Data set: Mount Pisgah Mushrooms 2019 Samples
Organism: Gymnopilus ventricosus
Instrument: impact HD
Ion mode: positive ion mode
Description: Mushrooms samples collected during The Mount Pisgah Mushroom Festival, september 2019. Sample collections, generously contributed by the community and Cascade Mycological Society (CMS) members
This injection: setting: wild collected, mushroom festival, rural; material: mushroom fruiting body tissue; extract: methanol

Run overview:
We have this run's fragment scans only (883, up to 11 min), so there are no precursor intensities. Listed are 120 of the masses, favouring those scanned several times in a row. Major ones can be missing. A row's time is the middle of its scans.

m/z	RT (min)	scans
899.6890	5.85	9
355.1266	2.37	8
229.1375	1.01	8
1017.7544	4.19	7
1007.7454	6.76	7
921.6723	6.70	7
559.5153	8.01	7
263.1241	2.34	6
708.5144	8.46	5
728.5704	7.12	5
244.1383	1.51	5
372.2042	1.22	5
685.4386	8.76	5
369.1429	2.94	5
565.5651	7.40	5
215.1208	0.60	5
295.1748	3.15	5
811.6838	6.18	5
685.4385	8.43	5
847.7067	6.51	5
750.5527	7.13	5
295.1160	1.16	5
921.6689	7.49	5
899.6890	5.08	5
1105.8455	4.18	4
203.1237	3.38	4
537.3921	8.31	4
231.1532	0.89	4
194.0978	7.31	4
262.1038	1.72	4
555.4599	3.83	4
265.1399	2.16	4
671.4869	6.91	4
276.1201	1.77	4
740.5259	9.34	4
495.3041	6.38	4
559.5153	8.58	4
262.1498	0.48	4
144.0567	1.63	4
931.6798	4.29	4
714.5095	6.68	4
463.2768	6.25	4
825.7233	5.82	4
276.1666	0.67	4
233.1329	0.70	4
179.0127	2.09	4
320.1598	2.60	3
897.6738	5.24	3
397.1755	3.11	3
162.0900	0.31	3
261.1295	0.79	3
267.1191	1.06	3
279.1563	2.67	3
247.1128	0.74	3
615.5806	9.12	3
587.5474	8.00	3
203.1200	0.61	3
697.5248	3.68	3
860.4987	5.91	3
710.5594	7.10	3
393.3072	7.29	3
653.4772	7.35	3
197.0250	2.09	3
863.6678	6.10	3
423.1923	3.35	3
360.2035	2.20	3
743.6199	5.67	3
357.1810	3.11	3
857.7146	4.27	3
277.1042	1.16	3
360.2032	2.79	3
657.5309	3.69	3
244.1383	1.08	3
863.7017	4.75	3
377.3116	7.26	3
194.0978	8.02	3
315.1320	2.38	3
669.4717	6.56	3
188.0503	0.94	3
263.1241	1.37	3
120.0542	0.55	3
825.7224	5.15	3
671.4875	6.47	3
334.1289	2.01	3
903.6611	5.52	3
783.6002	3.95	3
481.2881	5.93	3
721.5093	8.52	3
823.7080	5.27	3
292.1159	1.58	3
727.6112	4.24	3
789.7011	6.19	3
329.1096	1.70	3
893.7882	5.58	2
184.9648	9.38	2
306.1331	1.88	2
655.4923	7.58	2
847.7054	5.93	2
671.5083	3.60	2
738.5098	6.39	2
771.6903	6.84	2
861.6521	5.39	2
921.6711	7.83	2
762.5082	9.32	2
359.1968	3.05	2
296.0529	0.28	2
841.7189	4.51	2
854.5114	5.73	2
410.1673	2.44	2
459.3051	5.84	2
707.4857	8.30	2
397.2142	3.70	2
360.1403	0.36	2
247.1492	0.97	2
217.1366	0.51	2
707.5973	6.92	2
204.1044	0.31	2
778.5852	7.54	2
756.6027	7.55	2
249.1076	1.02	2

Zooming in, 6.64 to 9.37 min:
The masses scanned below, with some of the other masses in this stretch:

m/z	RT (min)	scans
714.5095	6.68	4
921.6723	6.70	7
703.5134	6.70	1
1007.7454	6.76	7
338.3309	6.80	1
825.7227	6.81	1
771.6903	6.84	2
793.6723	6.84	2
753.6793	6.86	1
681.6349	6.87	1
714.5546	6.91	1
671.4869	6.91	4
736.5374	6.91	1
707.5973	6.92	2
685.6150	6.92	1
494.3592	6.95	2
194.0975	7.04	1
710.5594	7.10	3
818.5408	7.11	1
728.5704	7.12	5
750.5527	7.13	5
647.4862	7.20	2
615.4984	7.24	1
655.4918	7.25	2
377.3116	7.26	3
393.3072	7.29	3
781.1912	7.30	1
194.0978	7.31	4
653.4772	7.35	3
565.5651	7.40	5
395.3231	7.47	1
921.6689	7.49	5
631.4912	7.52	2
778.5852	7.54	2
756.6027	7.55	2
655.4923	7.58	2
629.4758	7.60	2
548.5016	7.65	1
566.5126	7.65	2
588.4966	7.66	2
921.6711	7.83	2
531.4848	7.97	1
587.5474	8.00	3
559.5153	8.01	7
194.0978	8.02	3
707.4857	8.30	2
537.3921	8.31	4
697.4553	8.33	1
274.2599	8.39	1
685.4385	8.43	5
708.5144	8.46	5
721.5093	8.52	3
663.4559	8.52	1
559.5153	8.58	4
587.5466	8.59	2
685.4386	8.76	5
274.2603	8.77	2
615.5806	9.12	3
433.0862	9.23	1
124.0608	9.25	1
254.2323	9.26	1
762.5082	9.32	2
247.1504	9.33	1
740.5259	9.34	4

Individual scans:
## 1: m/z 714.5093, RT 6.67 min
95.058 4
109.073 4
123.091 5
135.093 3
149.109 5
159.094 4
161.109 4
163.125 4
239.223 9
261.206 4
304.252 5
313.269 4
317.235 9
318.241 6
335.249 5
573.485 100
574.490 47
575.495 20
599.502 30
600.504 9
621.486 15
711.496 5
PE 34:3, C39H72NO8P, [M+H]+; phosphatidylethanolamine by its class-specific fragments.
Annotated peaks:
- 573.485 = C37H65O4+
- 621.486 = C34H70O7P+

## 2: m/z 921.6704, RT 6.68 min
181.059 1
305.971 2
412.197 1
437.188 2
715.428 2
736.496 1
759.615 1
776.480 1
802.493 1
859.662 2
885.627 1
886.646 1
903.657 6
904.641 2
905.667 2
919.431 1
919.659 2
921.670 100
Precursor loses NH3 to 904.641, H2O to 903.657, C6H10O5 to 759.615.

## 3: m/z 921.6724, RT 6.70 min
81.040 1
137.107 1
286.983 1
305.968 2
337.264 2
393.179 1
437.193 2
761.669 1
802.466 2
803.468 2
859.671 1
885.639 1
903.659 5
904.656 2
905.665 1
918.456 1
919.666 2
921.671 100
Precursor loses H2O to 903.659. By mass alone: 137.107 C8H13N2+.

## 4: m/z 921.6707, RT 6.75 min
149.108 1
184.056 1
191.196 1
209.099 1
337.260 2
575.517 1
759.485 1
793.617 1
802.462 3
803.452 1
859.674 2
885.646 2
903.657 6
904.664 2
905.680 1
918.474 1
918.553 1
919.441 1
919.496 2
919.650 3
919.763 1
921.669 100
Precursor loses H2O to 903.657, 2 H2O to 885.646.

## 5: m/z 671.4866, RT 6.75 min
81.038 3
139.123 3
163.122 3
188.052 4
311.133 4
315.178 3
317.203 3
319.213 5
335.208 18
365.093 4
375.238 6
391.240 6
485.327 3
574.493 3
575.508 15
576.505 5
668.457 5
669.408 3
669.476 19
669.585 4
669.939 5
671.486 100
By mass alone: 163.122 C10H15N2+, 139.123 C8H15N2+.

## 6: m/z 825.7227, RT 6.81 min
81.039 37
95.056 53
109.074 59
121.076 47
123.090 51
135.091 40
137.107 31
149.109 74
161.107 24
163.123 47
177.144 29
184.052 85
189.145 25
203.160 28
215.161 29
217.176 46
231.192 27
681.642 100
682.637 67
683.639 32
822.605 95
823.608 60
By mass alone: 163.123 C10H15N2+, 161.107 C10H13N2+, 137.107 C8H13N2+, 135.091 C8H11N2+, 121.076 C7H9N2+.

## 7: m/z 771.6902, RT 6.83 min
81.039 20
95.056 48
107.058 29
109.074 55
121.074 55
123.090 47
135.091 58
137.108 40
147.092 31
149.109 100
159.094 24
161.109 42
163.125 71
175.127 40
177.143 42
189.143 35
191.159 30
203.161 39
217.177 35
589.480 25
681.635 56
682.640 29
By mass alone: 147.092 C9H11N2+, 137.108 C8H13N2+, 135.091 C8H11N2+.

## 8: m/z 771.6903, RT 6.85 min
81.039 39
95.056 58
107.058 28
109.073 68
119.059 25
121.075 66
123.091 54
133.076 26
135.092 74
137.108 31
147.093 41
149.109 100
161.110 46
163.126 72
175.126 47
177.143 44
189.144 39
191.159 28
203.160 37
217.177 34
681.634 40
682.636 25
By mass alone: 137.108 C8H13N2+, 135.092 C8H11N2+, 133.076 C8H9N2+.

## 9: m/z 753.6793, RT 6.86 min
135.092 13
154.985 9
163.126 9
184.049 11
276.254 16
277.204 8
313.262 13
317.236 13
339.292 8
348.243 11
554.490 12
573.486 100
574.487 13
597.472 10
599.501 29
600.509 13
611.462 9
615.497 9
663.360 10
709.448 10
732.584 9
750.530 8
By mass alone: 135.092 C8H11N2+.

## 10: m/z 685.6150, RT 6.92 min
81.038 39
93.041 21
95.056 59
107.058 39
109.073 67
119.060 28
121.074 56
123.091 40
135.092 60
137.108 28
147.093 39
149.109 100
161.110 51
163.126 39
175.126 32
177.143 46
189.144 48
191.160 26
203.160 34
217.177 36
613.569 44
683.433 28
By mass alone: 137.108 C8H13N2+, 135.092 C8H11N2+, 123.091 C7H11N2+, 119.060 C7H7N2+.

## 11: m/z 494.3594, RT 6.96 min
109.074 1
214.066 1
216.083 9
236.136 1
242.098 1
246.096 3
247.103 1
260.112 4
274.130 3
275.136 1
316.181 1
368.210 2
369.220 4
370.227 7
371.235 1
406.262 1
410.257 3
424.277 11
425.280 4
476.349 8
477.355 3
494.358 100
Precursor loses H2O to 476.349.

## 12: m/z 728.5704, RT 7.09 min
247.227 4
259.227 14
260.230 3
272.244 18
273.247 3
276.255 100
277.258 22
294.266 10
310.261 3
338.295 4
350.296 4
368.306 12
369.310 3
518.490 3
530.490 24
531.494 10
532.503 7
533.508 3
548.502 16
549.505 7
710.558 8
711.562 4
A weak lead: HexCer 35:2;O3, C41H77NO9, [M+H]+. This scan alone may not settle the call.
Annotated peaks:
- 259.227 = C15H31O3+
- 276.255 = C15H34NO3+
- 368.306 = C26H40O+•
- 548.502 = C35H66NO3+
- 710.558 = C41H76NO8+

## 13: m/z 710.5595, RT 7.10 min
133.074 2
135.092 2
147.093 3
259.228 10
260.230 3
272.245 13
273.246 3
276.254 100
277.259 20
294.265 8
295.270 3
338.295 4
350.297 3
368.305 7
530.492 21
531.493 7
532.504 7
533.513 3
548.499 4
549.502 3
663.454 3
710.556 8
Comes out with scan 12, and the two masses fit one molecule, C41H77NO9, as [M+H]+ there and [M+H-H2O]+ here. Going by this scan only: Probably HexCer 35:3;O2, C41H75NO8, as [M+H]+. This scan alone may not settle the call.
Annotated peaks:
- 259.228 = C18H29N+•
- 276.254 = C15H34NO3+
- 530.492 = C35H64NO2+
- 710.556 = C41H76NO8+ (precursor)

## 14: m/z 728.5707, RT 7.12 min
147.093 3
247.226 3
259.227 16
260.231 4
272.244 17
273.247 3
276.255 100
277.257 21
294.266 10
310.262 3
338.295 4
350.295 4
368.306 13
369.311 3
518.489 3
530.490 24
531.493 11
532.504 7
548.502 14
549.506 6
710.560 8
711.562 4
A weak lead: HexCer 35:2;O3, C41H77NO9, [M+H]+. This scan alone may not settle the call.
Annotated peaks:
- 259.227 = C15H31O3+
- 276.255 = C15H34NO3+
- 368.306 = C26H40O+•
- 548.502 = C35H66NO3+
- 710.560 = C41H76NO8+

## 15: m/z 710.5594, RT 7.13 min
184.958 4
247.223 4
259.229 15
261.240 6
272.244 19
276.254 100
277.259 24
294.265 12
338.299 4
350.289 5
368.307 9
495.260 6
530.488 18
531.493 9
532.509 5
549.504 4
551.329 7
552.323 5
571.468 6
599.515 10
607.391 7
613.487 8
Appears at about the same time as scan 12, and together they fit one molecule, C41H77NO9, as [M+H]+ there and [M+H-H2O]+ here. From this scan alone: Probably HexCer 35:3;O2, C41H75NO8, as [M+H]+. This scan alone may not settle the call.
Annotated peaks:
- 259.229 = C18H29N+•
- 276.254 = C15H34NO3+
- 350.289 = C18H40NO5+
- 532.509 = C35H66NO2+
- 549.504 = C39H65O+

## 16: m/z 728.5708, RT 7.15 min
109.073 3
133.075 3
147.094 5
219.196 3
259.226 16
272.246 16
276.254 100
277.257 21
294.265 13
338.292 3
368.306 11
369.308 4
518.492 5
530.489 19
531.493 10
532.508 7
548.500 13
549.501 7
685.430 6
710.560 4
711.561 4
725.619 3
A weak lead: HexCer 35:2;O3, C41H77NO9, [M+H]+. This scan alone may not settle the call.
Annotated peaks:
- 259.226 = C15H31O3+
- 276.254 = C15H34NO3+
- 368.306 = C26H40O+•
- 518.492 = C34H64NO2+
- 531.493 = C39H63+
- 532.508 = C35H66NO2+
- 549.501 = C39H65O+
- 710.560 = C41H76NO8+

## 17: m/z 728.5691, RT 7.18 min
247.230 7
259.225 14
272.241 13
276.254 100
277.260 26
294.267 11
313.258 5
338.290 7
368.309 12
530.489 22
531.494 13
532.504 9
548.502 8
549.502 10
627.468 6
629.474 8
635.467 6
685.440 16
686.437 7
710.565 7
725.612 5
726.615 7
Likely formula C41H77NO9 ([M+H]+, ion C41H78NO9+). This scan alone may not settle the call.
Annotated peaks:
- 276.254 = C15H34NO3+
- 368.309 = C26H40O+•
- 531.494 = C39H63+
- 548.502 = C35H66NO3+
- 549.502 = C39H65O+
- 629.474 = C39H65O6+

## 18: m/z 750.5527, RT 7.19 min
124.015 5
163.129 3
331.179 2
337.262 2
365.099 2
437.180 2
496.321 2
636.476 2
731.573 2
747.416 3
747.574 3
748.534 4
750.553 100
Comes out with scan 12, and the two masses fit one molecule, C41H77NO9, as [M+H]+ there and [M+Na]+ here. So this ion is probably C41H77NNaO9+.

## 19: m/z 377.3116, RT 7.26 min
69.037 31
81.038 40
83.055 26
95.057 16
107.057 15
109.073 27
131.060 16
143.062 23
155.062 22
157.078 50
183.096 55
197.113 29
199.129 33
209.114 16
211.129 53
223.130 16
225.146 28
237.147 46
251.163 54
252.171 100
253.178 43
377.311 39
By mass alone: 131.060 C8H7N2+.

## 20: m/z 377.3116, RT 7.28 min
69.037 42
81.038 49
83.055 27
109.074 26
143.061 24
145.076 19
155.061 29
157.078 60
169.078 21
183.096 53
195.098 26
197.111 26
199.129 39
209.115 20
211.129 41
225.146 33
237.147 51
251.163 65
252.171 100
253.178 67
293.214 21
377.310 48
By mass alone: 145.076 C9H9N2+.

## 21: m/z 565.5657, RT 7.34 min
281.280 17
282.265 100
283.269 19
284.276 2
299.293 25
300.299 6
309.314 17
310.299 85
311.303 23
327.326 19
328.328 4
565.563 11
Ranked ion formulas (unconfirmed): C36H73N2O2+ 0.11.

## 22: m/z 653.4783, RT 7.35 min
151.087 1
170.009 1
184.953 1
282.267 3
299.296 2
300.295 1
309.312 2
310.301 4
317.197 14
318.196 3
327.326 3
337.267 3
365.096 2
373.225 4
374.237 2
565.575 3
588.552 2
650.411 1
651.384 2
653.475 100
By mass alone: 170.009 C6H4NO5+, 151.087 C8H11N2O+.

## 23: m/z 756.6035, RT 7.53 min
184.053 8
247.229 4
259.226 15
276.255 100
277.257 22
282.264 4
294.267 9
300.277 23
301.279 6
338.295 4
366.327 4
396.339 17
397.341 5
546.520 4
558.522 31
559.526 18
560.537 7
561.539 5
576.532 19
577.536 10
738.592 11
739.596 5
Probably HexCer 37:2;O3, C43H81NO9, as [M+H]+. This scan alone may not settle the call.
Annotated peaks:
- 259.226 = C15H31O3+
- 276.255 = C15H34NO3+
- 396.339 = C28H44O+•
- 559.526 = C41H67+
- 560.537 = C37H70NO2+
- 561.539 = C41H69+
- 576.532 = C37H70NO3+
- 577.536 = C41H69O+

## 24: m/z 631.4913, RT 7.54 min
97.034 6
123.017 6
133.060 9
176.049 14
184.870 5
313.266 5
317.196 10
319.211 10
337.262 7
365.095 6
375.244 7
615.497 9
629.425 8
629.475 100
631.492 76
Ranked ion formulas (unconfirmed): C34H67N2O8+ 0.52. Assuming C34H67N2O8+: fragments: 337.262 C23H33N2+, 319.211 C16H31O6+, 317.196 C16H29O6+, 133.060 C4H9N2O3+.

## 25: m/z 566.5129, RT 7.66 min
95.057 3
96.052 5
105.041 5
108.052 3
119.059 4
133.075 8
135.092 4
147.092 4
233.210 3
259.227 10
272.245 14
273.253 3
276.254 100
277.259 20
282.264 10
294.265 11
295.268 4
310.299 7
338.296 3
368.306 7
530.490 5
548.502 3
Ranked ion formulas (unconfirmed): C35H68NO4+ 0.53. Top candidate: [M+H]+ of C35H67NO4. Assuming C35H68NO4+: assigned product ions: 530.490 C35H64NO2+, 276.254 C15H34NO3+, 259.227 C15H31O3+.

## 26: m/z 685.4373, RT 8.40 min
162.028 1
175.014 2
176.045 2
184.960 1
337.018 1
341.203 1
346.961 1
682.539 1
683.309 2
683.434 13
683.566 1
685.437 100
Tentative composition C42H63NaO4P+. Another ion of the same compound would help confirm this.

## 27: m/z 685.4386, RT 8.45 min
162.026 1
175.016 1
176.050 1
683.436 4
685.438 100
The ion is C42H63NaO4P+. Another ion of the same compound would help confirm this.

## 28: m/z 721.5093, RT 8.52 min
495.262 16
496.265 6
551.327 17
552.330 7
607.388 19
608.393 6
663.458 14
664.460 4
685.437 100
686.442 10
Tentative composition C44H70N2O4P+. Another ion of the same compound would help confirm this. Much of the strong signal is not assigned to this ion.

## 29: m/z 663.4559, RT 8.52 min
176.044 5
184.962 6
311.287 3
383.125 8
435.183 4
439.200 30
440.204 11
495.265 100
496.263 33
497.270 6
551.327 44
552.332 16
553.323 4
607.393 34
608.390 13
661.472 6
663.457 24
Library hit: Tris(2,4-di-tert-butylphenyl)phosphate; C42H63O4P; [M+H]+; CC(C)(C)c1ccc(OP(=O)(Oc2ccc(C(C)(C)C)cc2C(C)(C)C)Oc2ccc(C(C)(C)C)cc2C(C)(C)C)c(C(C)(C)C)c1. (Organic acids and derivatives / Organic phosphoric acids and derivatives).
Annotated peaks:
- 495.265 = C30H40O4P+
- 551.327 = C34H48O4P+
- 607.393 = C38H56O4P+
- 663.457 = C42H64O4P+ (precursor)

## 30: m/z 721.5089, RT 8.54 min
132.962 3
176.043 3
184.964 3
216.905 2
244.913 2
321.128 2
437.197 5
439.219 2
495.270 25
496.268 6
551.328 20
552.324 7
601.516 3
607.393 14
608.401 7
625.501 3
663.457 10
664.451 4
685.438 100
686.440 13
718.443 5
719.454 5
Tentative composition C44H70N2O4P+. Another ion of the same compound would help confirm this. Much of the strong signal is not assigned to this ion.

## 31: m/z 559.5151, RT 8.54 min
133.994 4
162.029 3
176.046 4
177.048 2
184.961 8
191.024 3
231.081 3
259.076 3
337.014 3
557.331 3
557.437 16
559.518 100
Reads as inorganic or metal-containing ion. This scan alone may not settle the call.

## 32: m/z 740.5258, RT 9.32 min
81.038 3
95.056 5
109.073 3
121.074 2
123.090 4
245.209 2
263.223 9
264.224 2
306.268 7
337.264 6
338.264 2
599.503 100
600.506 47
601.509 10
Fragments are those of a phosphatidylethanolamine. Mass fits PE 36:4, C41H74NO8P, as [M+H]+.
Annotated peaks:
- 263.223 = C14H31O4+
- 599.503 = C39H67O4+

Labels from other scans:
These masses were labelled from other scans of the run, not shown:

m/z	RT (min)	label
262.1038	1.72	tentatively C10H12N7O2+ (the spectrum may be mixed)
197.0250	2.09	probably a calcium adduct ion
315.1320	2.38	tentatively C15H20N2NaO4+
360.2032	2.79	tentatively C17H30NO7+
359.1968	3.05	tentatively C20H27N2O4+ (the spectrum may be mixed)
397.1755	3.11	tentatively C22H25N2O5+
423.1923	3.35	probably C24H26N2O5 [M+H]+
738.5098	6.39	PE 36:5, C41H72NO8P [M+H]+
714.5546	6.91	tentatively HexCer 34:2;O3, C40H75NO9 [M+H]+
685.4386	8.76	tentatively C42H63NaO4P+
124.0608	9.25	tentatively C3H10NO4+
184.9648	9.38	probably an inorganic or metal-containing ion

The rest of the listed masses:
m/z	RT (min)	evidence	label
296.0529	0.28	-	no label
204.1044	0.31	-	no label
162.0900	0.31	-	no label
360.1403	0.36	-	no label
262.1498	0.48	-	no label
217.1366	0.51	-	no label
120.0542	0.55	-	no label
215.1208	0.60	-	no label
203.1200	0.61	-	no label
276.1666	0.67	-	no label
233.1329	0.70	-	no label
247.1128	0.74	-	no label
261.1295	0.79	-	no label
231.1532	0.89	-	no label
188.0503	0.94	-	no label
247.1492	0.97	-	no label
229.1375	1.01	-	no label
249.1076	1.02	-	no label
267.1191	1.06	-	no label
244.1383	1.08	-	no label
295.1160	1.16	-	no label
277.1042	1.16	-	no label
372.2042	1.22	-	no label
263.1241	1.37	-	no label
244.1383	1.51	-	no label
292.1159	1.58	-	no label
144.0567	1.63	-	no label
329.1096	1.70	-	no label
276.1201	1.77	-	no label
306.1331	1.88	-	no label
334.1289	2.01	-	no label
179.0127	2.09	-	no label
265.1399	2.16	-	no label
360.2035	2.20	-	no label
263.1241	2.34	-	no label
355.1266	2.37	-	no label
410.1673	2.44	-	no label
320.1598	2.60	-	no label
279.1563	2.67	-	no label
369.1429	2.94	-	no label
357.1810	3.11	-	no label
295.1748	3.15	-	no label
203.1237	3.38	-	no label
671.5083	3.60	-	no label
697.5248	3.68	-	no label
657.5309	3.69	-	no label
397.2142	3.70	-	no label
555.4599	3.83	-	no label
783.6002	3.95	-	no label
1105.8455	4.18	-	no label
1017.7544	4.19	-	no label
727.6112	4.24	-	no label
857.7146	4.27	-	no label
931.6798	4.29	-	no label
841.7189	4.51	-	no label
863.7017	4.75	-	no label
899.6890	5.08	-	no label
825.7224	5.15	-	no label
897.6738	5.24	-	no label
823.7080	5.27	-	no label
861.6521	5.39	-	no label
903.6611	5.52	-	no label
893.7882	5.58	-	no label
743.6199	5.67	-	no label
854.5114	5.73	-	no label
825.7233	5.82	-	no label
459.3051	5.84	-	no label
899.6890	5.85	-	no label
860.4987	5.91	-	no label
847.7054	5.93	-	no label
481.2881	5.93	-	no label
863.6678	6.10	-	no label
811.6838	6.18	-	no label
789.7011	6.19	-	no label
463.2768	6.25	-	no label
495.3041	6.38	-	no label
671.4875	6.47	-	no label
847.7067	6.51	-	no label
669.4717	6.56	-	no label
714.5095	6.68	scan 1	PE 34:3, C39H72NO8P [M+H]+
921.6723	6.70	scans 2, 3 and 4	no label
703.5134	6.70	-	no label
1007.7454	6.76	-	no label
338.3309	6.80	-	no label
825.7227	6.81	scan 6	no label
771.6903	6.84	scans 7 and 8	no label
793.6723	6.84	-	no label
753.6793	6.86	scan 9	no label
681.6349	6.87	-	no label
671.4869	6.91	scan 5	no label
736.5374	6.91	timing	probably [M+Na]+ of the molecule that gives 714.5546 (tentatively HexCer 34:2;O3)
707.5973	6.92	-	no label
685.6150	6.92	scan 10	no label
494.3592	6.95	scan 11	no label
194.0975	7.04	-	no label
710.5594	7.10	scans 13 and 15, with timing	likely HexCer 35:3;O2, C41H75NO8 [M+H]+, though it may just be [M+H-H2O]+ of the molecule that gives 728.5704 (tentatively HexCer 35:2;O3)
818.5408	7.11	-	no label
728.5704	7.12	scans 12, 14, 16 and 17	tentatively HexCer 35:2;O3, C41H77NO9 [M+H]+
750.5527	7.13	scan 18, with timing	probably [M+Na]+ of the molecule that gives 728.5704 (tentatively HexCer 35:2;O3)
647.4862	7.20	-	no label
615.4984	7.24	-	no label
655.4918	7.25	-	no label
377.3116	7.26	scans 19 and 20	no label
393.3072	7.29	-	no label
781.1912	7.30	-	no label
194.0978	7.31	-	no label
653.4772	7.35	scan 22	no label
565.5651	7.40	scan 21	no label
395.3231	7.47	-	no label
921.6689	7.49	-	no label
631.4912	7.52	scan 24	no label
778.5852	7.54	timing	probably [M+Na]+ of the molecule that gives 756.6027 (likely HexCer 37:2;O3)
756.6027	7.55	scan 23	likely HexCer 37:2;O3, C43H81NO9 [M+H]+
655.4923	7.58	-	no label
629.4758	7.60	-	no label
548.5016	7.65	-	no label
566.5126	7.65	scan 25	no label
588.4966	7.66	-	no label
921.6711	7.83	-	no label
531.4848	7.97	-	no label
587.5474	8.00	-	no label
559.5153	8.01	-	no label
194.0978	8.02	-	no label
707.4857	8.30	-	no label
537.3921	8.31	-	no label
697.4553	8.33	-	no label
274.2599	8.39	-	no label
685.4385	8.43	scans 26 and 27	tentatively C42H63NaO4P+
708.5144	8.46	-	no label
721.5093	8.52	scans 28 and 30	tentatively C44H70N2O4P+ (the spectrum may be mixed)
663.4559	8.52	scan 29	putatively Tris(2,4-di-tert-butylphenyl)phosphate, C42H63O4P [M+H]+, usually a lab contaminant
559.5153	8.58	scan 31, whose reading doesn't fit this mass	no label
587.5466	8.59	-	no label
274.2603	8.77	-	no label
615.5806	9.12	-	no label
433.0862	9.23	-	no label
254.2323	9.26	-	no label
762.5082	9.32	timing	probably [M+Na]+ of the molecule that gives 740.5259 (PE 36:4)
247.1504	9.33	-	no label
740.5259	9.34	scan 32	PE 36:4, C41H74NO8P [M+H]+

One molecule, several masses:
- At 6.91 min, 2 masses probably come from one molecule, tentatively HexCer 34:2;O3 (C40H75NO9): 714.5546 [M+H]+ and 736.5374 [M+Na]+.
- At 7.12 min, 2 masses probably come from one molecule, tentatively HexCer 35:2;O3 (C41H77NO9): 728.5704 [M+H]+ and 750.5527 [M+Na]+.
- At 7.55 min, 2 masses probably come from one molecule, likely HexCer 37:2;O3 (C43H81NO9): 756.6027 [M+H]+ and 778.5852 [M+Na]+.
- At 9.34 min, 2 masses probably come from one molecule, PE 36:4 (C41H74NO8P): 740.5259 [M+H]+ and 762.5082 [M+Na]+.